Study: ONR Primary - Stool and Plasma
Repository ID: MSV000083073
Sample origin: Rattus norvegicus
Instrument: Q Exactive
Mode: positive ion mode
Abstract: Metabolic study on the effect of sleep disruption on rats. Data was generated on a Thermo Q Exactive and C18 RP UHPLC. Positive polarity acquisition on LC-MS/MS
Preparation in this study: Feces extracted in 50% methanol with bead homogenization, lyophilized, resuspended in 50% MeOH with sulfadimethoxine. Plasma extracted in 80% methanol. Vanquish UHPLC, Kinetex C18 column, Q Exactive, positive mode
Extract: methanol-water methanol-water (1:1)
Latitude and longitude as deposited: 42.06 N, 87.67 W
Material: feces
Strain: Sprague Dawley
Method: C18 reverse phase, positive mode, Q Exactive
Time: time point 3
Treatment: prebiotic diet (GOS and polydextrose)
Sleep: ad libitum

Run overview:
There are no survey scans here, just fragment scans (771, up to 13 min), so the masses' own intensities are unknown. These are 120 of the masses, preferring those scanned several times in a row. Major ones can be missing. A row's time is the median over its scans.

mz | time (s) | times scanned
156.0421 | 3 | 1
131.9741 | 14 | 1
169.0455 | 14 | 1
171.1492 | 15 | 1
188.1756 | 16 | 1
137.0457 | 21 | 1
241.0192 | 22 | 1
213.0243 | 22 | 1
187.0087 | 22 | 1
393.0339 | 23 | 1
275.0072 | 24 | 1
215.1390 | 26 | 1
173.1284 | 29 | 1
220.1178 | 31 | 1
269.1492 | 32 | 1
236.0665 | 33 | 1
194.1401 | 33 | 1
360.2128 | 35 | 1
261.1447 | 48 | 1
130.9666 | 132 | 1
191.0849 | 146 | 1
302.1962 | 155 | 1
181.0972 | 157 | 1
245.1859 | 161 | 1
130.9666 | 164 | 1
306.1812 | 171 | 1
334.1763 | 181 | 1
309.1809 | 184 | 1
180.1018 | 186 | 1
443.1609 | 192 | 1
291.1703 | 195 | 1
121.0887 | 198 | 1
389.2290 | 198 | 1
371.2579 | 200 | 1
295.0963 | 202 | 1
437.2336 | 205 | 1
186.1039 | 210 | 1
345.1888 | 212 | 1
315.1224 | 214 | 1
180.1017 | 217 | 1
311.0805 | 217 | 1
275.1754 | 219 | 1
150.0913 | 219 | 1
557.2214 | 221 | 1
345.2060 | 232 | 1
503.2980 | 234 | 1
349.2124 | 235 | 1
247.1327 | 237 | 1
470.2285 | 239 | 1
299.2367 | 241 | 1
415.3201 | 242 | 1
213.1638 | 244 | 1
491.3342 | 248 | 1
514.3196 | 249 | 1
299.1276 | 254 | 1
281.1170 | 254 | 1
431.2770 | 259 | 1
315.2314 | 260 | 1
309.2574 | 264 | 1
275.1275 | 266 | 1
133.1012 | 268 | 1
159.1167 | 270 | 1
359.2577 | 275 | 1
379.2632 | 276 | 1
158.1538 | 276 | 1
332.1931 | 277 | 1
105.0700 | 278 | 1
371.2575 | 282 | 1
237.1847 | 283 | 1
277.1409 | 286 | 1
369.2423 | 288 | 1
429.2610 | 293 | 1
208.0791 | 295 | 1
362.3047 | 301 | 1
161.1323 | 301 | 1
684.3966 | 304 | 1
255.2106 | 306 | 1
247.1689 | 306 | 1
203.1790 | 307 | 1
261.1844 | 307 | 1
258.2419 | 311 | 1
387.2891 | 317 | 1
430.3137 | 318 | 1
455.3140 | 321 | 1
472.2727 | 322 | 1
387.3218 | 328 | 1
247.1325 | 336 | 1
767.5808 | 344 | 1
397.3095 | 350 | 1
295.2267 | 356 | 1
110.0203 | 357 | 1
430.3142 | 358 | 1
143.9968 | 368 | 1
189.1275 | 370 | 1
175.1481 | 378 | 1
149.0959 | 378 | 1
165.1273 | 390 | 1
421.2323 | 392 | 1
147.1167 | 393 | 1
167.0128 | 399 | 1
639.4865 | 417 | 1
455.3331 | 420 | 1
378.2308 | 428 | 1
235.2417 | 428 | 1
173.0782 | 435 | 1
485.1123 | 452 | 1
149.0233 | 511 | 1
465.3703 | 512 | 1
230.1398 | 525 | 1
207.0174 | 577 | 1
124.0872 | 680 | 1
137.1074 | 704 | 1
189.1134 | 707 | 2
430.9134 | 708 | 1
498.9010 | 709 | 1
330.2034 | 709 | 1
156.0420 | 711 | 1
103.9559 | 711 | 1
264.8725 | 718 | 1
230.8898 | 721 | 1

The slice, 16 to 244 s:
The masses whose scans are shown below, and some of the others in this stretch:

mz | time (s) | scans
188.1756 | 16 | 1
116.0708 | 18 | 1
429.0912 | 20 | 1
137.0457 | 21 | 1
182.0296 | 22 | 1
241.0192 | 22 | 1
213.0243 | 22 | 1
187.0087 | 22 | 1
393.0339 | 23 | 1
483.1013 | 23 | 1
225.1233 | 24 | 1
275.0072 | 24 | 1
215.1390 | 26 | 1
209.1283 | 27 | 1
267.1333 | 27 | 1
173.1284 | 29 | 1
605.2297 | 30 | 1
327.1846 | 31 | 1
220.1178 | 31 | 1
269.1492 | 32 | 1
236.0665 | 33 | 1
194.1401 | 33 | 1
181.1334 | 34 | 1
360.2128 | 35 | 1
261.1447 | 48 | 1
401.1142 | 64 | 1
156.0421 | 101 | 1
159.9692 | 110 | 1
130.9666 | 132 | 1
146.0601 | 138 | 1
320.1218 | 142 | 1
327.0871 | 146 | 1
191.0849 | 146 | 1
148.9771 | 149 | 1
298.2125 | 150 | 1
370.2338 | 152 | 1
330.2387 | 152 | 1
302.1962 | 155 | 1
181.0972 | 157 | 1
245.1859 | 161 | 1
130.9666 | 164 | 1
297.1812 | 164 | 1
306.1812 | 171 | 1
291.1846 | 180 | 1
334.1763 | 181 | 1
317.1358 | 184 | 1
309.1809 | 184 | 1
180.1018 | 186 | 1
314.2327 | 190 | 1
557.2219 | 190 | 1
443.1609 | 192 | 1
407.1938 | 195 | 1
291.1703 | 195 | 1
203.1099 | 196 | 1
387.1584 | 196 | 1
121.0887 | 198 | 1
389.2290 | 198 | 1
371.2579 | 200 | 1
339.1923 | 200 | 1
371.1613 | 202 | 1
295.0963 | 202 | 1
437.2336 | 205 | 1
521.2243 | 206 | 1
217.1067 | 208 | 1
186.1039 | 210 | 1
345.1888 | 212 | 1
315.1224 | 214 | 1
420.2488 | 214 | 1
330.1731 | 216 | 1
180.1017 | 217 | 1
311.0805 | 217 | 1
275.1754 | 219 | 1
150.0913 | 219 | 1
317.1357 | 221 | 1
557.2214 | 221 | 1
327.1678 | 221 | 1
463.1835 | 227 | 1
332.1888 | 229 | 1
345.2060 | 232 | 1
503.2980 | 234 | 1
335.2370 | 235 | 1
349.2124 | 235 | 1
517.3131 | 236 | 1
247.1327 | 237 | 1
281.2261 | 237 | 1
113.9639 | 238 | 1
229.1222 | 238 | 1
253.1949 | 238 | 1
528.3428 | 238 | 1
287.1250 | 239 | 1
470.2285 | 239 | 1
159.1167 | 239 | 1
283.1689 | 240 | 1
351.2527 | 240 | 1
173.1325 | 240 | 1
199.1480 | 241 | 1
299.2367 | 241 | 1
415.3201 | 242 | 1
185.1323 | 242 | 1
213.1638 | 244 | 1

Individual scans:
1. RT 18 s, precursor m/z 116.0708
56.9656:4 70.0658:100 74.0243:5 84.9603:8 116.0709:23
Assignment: Best structure, with high confidence: Proline, O=C(O)C1CCCN1 (C5H9NO2, [M+H]+). Estimated probability 0.90. Likely class: Carboxylic acids and derivatives.
Assigned peaks:
  m/z 70.0658 C4H8N+ pyrrolinium (proline/pyrrolidine immonium)
  m/z 74.0243 C2H4NO2+
  m/z 116.0709 C5H10NO2+ precursor
Ranked candidates for C5H9NO2 [M+H]+:
  Proline, O=C(O)C1CCCN1 (90%)
  something else (10%)

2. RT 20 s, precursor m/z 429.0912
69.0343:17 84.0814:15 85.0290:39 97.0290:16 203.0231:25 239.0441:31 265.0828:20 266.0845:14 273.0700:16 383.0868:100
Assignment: Neutral losses: CH2O2 to 383.0868. Fragments with one fitting formula: 97.0290 C5H5O2+, 85.0290 C4H5O2+, 84.0814 C5H10N+. No confident formula. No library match.

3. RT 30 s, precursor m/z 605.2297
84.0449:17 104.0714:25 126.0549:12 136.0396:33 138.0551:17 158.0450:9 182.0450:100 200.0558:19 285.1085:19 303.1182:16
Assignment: Tentative composition C24H37N4O14+. Another ion of the same compound would help confirm this. Estimated probability 0.51.
Assigned peaks:
  m/z 84.0449 C4H6NO+
  m/z 104.0714 C4H10NO2+
  m/z 126.0549 C6H8NO2+
  m/z 136.0396 C7H6NO2+
  m/z 138.0551 C7H8NO2+
  m/z 158.0450 C6H8NO4+
  m/z 182.0450 C8H8NO4+
  m/z 200.0558 C8H10NO5+
  m/z 285.1085 C12H17N2O6+

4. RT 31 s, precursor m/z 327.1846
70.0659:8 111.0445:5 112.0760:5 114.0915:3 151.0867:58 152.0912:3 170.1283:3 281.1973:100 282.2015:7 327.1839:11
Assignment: Fragments with one fitting formula: 151.0867 C8H11N2O+. Candidate ion formulas, none certain: C15H27N4O2S+, score 0.47. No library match.

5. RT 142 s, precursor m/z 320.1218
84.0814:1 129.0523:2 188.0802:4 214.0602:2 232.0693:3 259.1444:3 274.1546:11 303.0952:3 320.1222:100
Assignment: Neutral losses: NH3 to 303.0952, C5H8O4 to 188.0802. Fragments with one fitting formula: 84.0814 C5H10N+. No confident formula. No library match.

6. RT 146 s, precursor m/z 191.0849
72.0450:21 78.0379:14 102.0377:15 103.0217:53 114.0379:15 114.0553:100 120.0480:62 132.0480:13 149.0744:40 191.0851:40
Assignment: Likely formula C7H14N2O2S ([M+H]+, ion C7H15N2O2S+). Estimated probability 0.90. Likely class: Carboxylic acids and derivatives.
Assigned peaks:
  m/z 72.0450 C3H6NO+
  m/z 78.0379 C2H8NS+
  m/z 102.0377 C4H8NS+
  m/z 103.0217 C4H7OS+
  m/z 114.0379 C5H8NS+
  m/z 114.0553 C5H8NO2+
  m/z 120.0480 C4H10NOS+
  m/z 132.0480 C5H10NOS+
  m/z 149.0744 C5H13N2OS+
  m/z 191.0851 C7H15N2O2S+ precursor
Ranked candidates for C7H14N2O2S [M+H]+:
  S-[2-(3-aminopropanoylamino)ethyl] ethanethioate, CC(=O)SCCNC(=O)CCN (38%)
  CC(=O)NCCC(=O)SCCN (in silico) (4%)
  something else (58%)

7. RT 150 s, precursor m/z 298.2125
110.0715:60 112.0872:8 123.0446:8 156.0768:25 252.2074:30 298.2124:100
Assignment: Likely formula C15H27N3O3 ([M+H]+, ion C15H28N3O3+). Estimated probability 0.74.
Assigned peaks:
  m/z 110.0715 C5H8N3+
  m/z 112.0872 C5H10N3+
  m/z 123.0446 C7H7O2+
  m/z 156.0768 C6H10N3O2+
  m/z 252.2074 C14H26N3O+
  m/z 298.2124 C15H28N3O3+ precursor

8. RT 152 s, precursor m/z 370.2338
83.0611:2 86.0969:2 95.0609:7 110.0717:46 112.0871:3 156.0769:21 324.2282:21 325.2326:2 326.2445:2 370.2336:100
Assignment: Tentative composition C18H32N3O5+. Estimated probability 0.84.
Assigned peaks:
  m/z 83.0611 C4H7N2+
  m/z 95.0609 C5H7N2+
  m/z 110.0717 C5H8N3+
  m/z 112.0871 C5H10N3+
  m/z 156.0769 C6H10N3O2+
  m/z 324.2282 C17H30N3O3+
  m/z 326.2445 C17H32N3O3+
  m/z 370.2336 C18H32N3O5+ precursor

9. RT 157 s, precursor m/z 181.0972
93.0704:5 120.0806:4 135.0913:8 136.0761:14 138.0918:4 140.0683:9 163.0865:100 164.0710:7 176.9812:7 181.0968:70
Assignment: Ion formula C9H13N2O2+; adduct and structure open. Estimated probability 1.00.
Assigned peaks:
  m/z 93.0704 C7H9+
  m/z 120.0806 C8H10N+
  m/z 135.0913 C8H11N2+
  m/z 136.0761 C8H10NO+
  m/z 163.0865 C9H11N2O+
  m/z 164.0710 C9H10NO2+
  m/z 181.0968 C9H13N2O2+ precursor

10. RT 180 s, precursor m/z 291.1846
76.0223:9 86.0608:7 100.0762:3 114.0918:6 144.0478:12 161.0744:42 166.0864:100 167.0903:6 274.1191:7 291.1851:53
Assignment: Fragments with one fitting formula: 114.0918 C6H12NO+, 86.0608 C4H8NO+. No confident formula. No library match.

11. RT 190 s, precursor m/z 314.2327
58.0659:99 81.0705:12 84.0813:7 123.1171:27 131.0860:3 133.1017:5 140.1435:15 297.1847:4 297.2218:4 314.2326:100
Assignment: Ion formula C17H32NO4+; adduct and structure open. Estimated probability 0.99. Likely class: Fatty Acyls.
Assigned peaks:
  m/z 58.0659 C3H8N+
  m/z 81.0705 C6H9+
  m/z 84.0813 C5H10N+
  m/z 123.1171 C9H15+
  m/z 133.1017 C10H13+
  m/z 140.1435 C9H18N+
  m/z 314.2326 C17H32NO4+ precursor

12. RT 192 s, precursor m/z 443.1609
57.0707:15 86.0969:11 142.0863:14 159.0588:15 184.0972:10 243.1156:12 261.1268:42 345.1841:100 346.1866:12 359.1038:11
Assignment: Likely formula C16H31N2O8PS ([M+H]+, ion C16H32N2O8PS+). Estimated probability 0.92. Likely class: Carboxylic acids and derivatives.
Assigned peaks:
  m/z 57.0707 C4H9+
  m/z 86.0969 C5H12N+
  m/z 142.0863 C7H12NO2+
  m/z 159.0588 C6H11N2OS+
  m/z 184.0972 C9H14NO3+
  m/z 243.1156 C12H20O3P+
  m/z 261.1268 C11H21N2O3S+
  m/z 345.1841 C16H29N2O4S+
  m/z 359.1038 C11H24N2O7PS+

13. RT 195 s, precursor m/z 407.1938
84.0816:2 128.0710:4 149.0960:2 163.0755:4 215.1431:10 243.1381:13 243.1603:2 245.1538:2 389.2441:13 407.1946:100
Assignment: Likely formula C22H28N2O4 ([M+Na]+, ion C22H28N2NaO4+). Another ion of the same compound would help confirm this. Estimated probability 0.91.
Assigned peaks:
  m/z 84.0816 C5H10N+
  m/z 128.0710 C6H10NO2+
  m/z 149.0960 C10H13O+
  m/z 163.0755 C10H11O2+
  m/z 215.1431 C15H19O+
  m/z 243.1381 C16H19O2+
  m/z 243.1603 C13H23O4+
  m/z 245.1538 C16H21O2+
  m/z 407.1946 C22H28N2NaO4+ precursor

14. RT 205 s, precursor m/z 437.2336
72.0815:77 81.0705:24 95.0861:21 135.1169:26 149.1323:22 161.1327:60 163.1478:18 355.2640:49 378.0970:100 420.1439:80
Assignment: Fragments with one fitting formula: 161.1327 C12H17+, 149.1323 C11H17+, 135.1169 C10H15+, 95.0861 C7H11+, 81.0705 C6H9+. No confident formula. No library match.

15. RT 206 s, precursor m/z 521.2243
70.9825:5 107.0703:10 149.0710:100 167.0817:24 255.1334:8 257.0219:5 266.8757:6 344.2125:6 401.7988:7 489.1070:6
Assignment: Fragments with one fitting formula: 167.0817 C8H11N2O2+, 107.0703 C4H11O3+. No confident formula. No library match.

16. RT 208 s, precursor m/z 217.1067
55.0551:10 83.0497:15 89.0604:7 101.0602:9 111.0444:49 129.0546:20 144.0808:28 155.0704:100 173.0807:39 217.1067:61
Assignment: [M+H]+ of C10H16O5; best candidate, uncertain: Lactone G (AA-DEG), O=C1CCCCC(=O)OCCOCCO1. Estimated probability 0.61.
Assigned peaks:
  m/z 55.0551 C4H7+
  m/z 83.0497 C5H7O+
  m/z 89.0604 C4H9O2+
  m/z 101.0602 C5H9O2+
  m/z 111.0444 C6H7O2+
  m/z 129.0546 C6H9O3+
  m/z 155.0704 C8H11O3+
  m/z 173.0807 C8H13O4+
  m/z 217.1067 C10H17O5+ precursor
Ranked candidates for C10H16O5 [M+H]+:
  Lactone G (AA-DEG), O=C1CCCCC(=O)OCCOCCO1 (61%)
  something else (39%)

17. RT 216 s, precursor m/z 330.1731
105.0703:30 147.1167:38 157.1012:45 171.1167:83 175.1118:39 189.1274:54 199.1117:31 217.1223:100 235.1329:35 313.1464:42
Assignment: Ion formula C16H28NO4S+; adduct and structure open. Estimated probability 0.92.
Assigned peaks:
  m/z 105.0703 C8H9+
  m/z 147.1167 C11H15+
  m/z 157.1012 C12H13+
  m/z 171.1167 C13H15+
  m/z 175.1118 C12H15O+
  m/z 189.1274 C13H17O+
  m/z 199.1117 C14H15O+
  m/z 217.1223 C14H17O2+
  m/z 235.1329 C14H19O3+

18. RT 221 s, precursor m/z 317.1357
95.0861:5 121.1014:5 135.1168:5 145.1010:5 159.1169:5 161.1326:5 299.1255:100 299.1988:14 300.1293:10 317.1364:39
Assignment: Likely formula C16H22O5 ([M+Na]+, ion C16H22NaO5+). Estimated probability 0.94.
Assigned peaks:
  m/z 95.0861 C7H11+
  m/z 121.1014 C9H13+
  m/z 135.1168 C10H15+
  m/z 145.1010 C11H13+
  m/z 159.1169 C12H15+
  m/z 161.1326 C12H17+
  m/z 299.1255 C16H20NaO4+
  m/z 317.1364 C16H22NaO5+ precursor

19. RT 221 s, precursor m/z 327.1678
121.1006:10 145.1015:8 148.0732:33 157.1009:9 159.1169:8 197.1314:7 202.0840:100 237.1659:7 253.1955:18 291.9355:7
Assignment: Ion formula C17H24N2NaO3+; adduct and structure open. Another ion of the same compound would help confirm this. Estimated probability 0.96.
Assigned peaks:
  m/z 121.1006 C9H13+
  m/z 145.1015 C11H13+
  m/z 148.0732 C7H11NNaO+
  m/z 157.1009 C12H13+
  m/z 159.1169 C12H15+
  m/z 202.0840 C10H13NNaO2+

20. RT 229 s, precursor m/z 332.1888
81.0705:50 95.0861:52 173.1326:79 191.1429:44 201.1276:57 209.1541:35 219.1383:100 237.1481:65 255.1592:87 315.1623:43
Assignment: Ion formula C16H30NO4S+; adduct and structure open. Estimated probability 0.90.
Assigned peaks:
  m/z 81.0705 C6H9+
  m/z 95.0861 C7H11+
  m/z 173.1326 C13H17+
  m/z 191.1429 C13H19O+
  m/z 201.1276 C14H17O+
  m/z 209.1541 C13H21O2+
  m/z 219.1383 C14H19O2+
  m/z 237.1481 C14H21O3+
  m/z 255.1592 C14H23O4+
  m/z 315.1623 C16H27O4S+

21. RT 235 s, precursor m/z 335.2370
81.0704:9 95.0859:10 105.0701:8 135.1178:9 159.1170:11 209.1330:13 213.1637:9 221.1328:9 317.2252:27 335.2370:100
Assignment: Ion formula C24H31O+; adduct and structure open. May be an in-source fragment. Estimated probability 0.96.
Assigned peaks:
  m/z 81.0704 C6H9+
  m/z 95.0859 C7H11+
  m/z 105.0701 C8H9+
  m/z 135.1178 C10H15+
  m/z 159.1170 C12H15+
  m/z 209.1330 C16H17+
  m/z 213.1637 C16H21+
  m/z 221.1328 C17H17+
  m/z 335.2370 C24H31O+ precursor

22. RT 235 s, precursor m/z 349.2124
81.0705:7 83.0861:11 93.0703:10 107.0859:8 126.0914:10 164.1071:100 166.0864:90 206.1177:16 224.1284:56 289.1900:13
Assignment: Likely formula C19H28N2O4 ([M+H]+, ion C19H29N2O4+). A better scan would help confirm this. Estimated probability 0.72.
Assigned peaks:
  m/z 81.0705 C6H9+
  m/z 83.0861 C6H11+
  m/z 93.0703 C7H9+
  m/z 107.0859 C8H11+
  m/z 126.0914 C7H12NO+
  m/z 164.1071 C10H14NO+
  m/z 166.0864 C9H12NO2+
  m/z 206.1177 C12H16NO2+
  m/z 224.1284 C12H18NO3+

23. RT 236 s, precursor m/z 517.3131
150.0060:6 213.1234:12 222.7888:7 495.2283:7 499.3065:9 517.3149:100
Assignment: Tentative composition C28H46NaO7+.

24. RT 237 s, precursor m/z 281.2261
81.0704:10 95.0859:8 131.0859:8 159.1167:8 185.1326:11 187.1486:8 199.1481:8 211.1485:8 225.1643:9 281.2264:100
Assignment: Ion formula C21H29+; adduct and structure open. Estimated probability 1.00.
Assigned peaks:
  m/z 81.0704 C6H9+
  m/z 95.0859 C7H11+
  m/z 131.0859 C10H11+
  m/z 159.1167 C12H15+
  m/z 185.1326 C14H17+
  m/z 187.1486 C14H19+
  m/z 199.1481 C15H19+
  m/z 211.1485 C16H19+
  m/z 225.1643 C17H21+
  m/z 281.2264 C21H29+ precursor

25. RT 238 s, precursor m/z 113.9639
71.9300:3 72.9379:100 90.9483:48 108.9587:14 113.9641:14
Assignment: Reads as iron adduct ion (FeC2H4NO+). Estimated probability 0.97.

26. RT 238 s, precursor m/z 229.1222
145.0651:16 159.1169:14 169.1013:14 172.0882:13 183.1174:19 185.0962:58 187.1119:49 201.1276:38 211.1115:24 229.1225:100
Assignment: Ion formula C15H17O2+; adduct and structure open. Estimated probability 1.00.
Assigned peaks:
  m/z 145.0651 C10H9O+
  m/z 159.1169 C12H15+
  m/z 169.1013 C13H13+
  m/z 172.0882 C12H12O+•
  m/z 183.1174 C14H15+
  m/z 185.0962 C13H13O+
  m/z 187.1119 C13H15O+
  m/z 201.1276 C14H17O+
  m/z 211.1115 C15H15O+
  m/z 229.1225 C15H17O2+ precursor

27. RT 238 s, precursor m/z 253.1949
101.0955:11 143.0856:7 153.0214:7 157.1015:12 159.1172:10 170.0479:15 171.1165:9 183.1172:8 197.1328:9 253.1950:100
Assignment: Tentative composition C19H25+. Estimated probability 0.70.
Assigned peaks:
  m/z 143.0856 C11H11+
  m/z 157.1015 C12H13+
  m/z 159.1172 C12H15+
  m/z 171.1165 C13H15+
  m/z 183.1172 C14H15+
  m/z 197.1328 C15H17+
  m/z 253.1950 C19H25+ precursor
Ranked candidates for C19H28O2 [M+H-2H2O]+:
  CC12CCC(O)CC1=CC=C1C2CCC2(C)C(O)CCC12 (13%)
  something else (87%)

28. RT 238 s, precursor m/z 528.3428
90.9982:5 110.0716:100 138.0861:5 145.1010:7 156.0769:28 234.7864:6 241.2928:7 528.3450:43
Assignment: Ion formula C30H46N3O5+; adduct and structure open. Estimated probability 1.00. Likely class: Steroids and steroid derivatives.
Assigned peaks:
  m/z 110.0716 C5H8N3+
  m/z 145.1010 C11H13+
  m/z 156.0769 C6H10N3O2+
  m/z 528.3450 C30H46N3O5+ precursor

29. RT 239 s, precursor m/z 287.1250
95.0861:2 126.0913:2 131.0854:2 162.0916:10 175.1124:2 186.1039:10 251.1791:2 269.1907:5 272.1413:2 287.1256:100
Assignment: Likely formula C15H20O4 ([M+Na]+, ion C15H20NaO4+). Estimated probability 0.76.
Assigned peaks:
  m/z 95.0861 C7H11+
  m/z 131.0854 C10H11+
  m/z 175.1124 C12H15O+
  m/z 186.1039 C13H14O+•
  m/z 287.1256 C15H20NaO4+ precursor

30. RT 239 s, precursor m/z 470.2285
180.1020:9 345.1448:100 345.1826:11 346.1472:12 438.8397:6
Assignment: Tentative composition C25H32N3O6+. Another ion of the same compound would help confirm this. Estimated probability 0.68.
Assigned peaks:
  m/z 180.1020 C10H14NO2+
  m/z 345.1448 C18H21N2O5+
  m/z 345.1826 C19H25N2O4+

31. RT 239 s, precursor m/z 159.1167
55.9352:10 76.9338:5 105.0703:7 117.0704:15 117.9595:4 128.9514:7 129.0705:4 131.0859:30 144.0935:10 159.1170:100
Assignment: Ion formula C12H15+; adduct and structure open. Estimated probability 1.00.
Assigned peaks:
  m/z 105.0703 C8H9+
  m/z 117.0704 C9H9+
  m/z 129.0705 C10H9+
  m/z 131.0859 C10H11+
  m/z 144.0935 C11H12+•
  m/z 159.1170 C12H15+ precursor
Ranked candidates for C12H16O [M+H-H2O]+:
  4,6-dimethyl-1,2,3,4-tetrahydronaphthalen-1-ol, Cc1ccc2c(c1)C(C)CCC2O (9%)
  1,6-dimethyl-3,4-dihydro-2H-naphthalen-1-ol, Cc1ccc2c(c1)CCCC2(C)O (9%)
  4,5-dimethyl-1,2,3,4-tetrahydronaphthalen-1-ol, Cc1cccc2c1C(C)CCC2O (5%)
  2,2,5-trimethyl-1,3-dihydroinden-1-ol, Cc1ccc2c(c1)CC(C)(C)C2O (3%)
  something else (74%)

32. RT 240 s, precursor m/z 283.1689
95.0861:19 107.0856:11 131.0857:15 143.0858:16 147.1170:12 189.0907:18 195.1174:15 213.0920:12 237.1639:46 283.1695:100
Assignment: Ion formula C19H23O2+; adduct and structure open. Estimated probability 0.99.
Assigned peaks:
  m/z 95.0861 C7H11+
  m/z 107.0856 C8H11+
  m/z 131.0857 C10H11+
  m/z 143.0858 C11H11+
  m/z 147.1170 C11H15+
  m/z 189.0907 C12H13O2+
  m/z 195.1174 C15H15+
  m/z 213.0920 C14H13O2+
  m/z 237.1639 C18H21+
  m/z 283.1695 C19H23O2+ precursor

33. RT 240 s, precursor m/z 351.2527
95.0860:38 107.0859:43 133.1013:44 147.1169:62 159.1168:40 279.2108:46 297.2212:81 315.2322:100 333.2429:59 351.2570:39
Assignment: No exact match. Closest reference: aphidicolin, CC1(CO)C(O)CCC2(C)C1CCC1CC3CC12CCC3(O)CO ([M+H-H2O]+ 321.2424), shifted by +30.0106 (+CH2O). That gives C21H35O4+. The formula is firmer than the structure.
Assigned peaks:
  m/z 95.0860 C7H11+
  m/z 107.0859 C8H11+
  m/z 133.1013 C10H13+
  m/z 147.1169 C11H15+
  m/z 159.1168 C12H15+
  m/z 297.2212 C21H29O+
  m/z 315.2322 C21H31O2+
  m/z 333.2429 C21H33O3+
  m/z 351.2570 C21H35O4+ precursor

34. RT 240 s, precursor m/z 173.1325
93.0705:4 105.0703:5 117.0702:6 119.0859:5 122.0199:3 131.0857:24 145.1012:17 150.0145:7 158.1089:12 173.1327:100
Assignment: Ion formula C13H17+; adduct and structure open. Estimated probability 1.00.
Assigned peaks:
  m/z 93.0705 C7H9+
  m/z 105.0703 C8H9+
  m/z 117.0702 C9H9+
  m/z 119.0859 C9H11+
  m/z 131.0857 C10H11+
  m/z 145.1012 C11H13+
  m/z 158.1089 C12H14+•
  m/z 173.1327 C13H17+ precursor

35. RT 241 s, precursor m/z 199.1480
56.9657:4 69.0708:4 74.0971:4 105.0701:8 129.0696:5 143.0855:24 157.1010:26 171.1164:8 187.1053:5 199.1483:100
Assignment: Ion formula C15H19+; adduct and structure open. Estimated probability 1.00.
Assigned peaks:
  m/z 69.0708 C5H9+
  m/z 105.0701 C8H9+
  m/z 129.0696 C10H9+
  m/z 143.0855 C11H11+
  m/z 157.1010 C12H13+
  m/z 171.1164 C13H15+
  m/z 199.1483 C15H19+ precursor

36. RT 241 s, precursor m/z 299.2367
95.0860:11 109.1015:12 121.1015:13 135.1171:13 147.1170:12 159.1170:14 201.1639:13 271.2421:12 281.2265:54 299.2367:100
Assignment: Ion formula C21H31O+; adduct and structure open. Estimated probability 1.00. Likely class: Steroids and steroid derivatives.
Assigned peaks:
  m/z 95.0860 C7H11+
  m/z 109.1015 C8H13+
  m/z 121.1015 C9H13+
  m/z 135.1171 C10H15+
  m/z 147.1170 C11H15+
  m/z 159.1170 C12H15+
  m/z 201.1639 C15H21+
  m/z 271.2421 C20H31+
  m/z 281.2265 C21H29+
  m/z 299.2367 C21H31O+ precursor

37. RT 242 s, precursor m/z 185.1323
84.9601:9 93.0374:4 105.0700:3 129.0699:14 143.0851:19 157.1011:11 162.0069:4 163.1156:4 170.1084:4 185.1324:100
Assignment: Ion formula C14H17+; adduct and structure open. A better scan would help confirm this. Estimated probability 0.90.
Assigned peaks:
  m/z 105.0700 C8H9+
  m/z 129.0699 C10H9+
  m/z 143.0851 C11H11+
  m/z 157.1011 C12H13+
  m/z 170.1084 C13H14+•
  m/z 185.1324 C14H17+ precursor

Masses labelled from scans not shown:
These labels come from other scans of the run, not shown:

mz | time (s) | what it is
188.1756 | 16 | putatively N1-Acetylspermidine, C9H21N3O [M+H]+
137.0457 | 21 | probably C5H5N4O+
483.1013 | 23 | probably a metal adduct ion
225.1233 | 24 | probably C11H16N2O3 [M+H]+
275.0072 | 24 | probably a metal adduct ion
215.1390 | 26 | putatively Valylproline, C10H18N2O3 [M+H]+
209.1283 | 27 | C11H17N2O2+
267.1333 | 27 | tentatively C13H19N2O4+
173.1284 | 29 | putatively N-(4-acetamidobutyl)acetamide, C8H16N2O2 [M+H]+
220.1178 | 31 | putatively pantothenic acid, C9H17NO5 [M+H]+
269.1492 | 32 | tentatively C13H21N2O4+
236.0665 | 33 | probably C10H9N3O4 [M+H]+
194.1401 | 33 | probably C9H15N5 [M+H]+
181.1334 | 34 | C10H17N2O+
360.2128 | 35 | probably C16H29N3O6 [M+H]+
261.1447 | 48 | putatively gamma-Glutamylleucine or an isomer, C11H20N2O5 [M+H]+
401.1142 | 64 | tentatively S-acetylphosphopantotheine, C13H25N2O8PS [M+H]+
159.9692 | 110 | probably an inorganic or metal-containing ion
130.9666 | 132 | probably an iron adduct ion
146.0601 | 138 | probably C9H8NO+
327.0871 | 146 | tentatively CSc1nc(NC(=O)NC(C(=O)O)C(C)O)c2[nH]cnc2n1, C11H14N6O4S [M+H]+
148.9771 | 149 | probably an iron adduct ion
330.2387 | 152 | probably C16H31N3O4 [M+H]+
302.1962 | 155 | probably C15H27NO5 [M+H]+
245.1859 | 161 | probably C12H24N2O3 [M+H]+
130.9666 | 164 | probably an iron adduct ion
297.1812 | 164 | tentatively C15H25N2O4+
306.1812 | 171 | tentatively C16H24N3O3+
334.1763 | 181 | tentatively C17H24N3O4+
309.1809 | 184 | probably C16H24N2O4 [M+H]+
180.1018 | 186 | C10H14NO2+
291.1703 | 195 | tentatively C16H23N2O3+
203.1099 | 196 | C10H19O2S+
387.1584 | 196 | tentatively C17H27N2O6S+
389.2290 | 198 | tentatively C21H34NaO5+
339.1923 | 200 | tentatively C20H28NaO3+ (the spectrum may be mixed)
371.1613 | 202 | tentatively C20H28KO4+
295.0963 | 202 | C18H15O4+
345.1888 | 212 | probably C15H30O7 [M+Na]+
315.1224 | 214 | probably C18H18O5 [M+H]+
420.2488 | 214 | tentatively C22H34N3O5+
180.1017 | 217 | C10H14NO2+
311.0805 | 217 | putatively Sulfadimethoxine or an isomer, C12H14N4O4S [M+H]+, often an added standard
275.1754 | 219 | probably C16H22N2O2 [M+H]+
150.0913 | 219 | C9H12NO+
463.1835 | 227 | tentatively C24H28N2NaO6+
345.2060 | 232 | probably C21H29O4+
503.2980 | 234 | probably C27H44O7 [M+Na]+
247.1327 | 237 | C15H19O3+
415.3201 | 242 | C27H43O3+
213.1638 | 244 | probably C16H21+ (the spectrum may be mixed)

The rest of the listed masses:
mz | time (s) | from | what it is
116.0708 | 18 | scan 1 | Proline, C5H9NO2 [M+H]+
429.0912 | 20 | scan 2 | unassigned
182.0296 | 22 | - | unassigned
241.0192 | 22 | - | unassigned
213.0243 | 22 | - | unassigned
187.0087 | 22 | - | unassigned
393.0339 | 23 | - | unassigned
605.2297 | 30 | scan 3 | tentatively C24H37N4O14+
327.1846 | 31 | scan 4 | unassigned
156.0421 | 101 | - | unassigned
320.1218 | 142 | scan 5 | unassigned
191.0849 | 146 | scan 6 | probably C7H14N2O2S [M+H]+
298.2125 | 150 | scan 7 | probably C15H27N3O3 [M+H]+
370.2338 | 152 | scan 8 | tentatively C18H32N3O5+
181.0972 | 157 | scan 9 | C9H13N2O2+
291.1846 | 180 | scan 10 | unassigned
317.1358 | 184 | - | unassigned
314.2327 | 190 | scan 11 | C17H32NO4+
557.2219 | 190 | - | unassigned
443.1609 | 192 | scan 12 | probably C16H31N2O8PS [M+H]+
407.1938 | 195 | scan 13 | probably C22H28N2O4 [M+Na]+
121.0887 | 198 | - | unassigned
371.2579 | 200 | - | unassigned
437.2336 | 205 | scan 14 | unassigned
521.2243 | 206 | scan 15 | unassigned
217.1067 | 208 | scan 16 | tentatively Lactone G (AA-DEG), C10H16O5 [M+H]+, usually a lab contaminant
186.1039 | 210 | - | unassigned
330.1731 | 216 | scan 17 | C16H28NO4S+
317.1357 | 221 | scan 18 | probably C16H22O5 [M+Na]+
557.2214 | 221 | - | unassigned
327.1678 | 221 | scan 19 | probably C17H24N2NaO3+
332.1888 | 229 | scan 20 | C16H30NO4S+
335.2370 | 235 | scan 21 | C24H31O+
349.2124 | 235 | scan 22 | probably C19H28N2O4 [M+H]+
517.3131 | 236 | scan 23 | tentatively C28H46NaO7+
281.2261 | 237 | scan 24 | C21H29+
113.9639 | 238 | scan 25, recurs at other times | probably an iron adduct ion (perhaps background, or a peak's tail)
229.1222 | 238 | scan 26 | C15H17O2+
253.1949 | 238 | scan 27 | tentatively C19H25+
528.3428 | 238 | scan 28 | C30H46N3O5+
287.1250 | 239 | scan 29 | probably C15H20O4 [M+Na]+
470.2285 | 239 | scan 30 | tentatively C25H32N3O6+
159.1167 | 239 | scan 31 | C12H15+
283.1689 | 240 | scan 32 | C19H23O2+
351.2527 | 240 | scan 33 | C21H35O4+
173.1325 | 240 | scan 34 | C13H17+
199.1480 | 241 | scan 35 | C15H19+
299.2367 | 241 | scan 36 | C21H31O+
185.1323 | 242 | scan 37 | probably C14H17+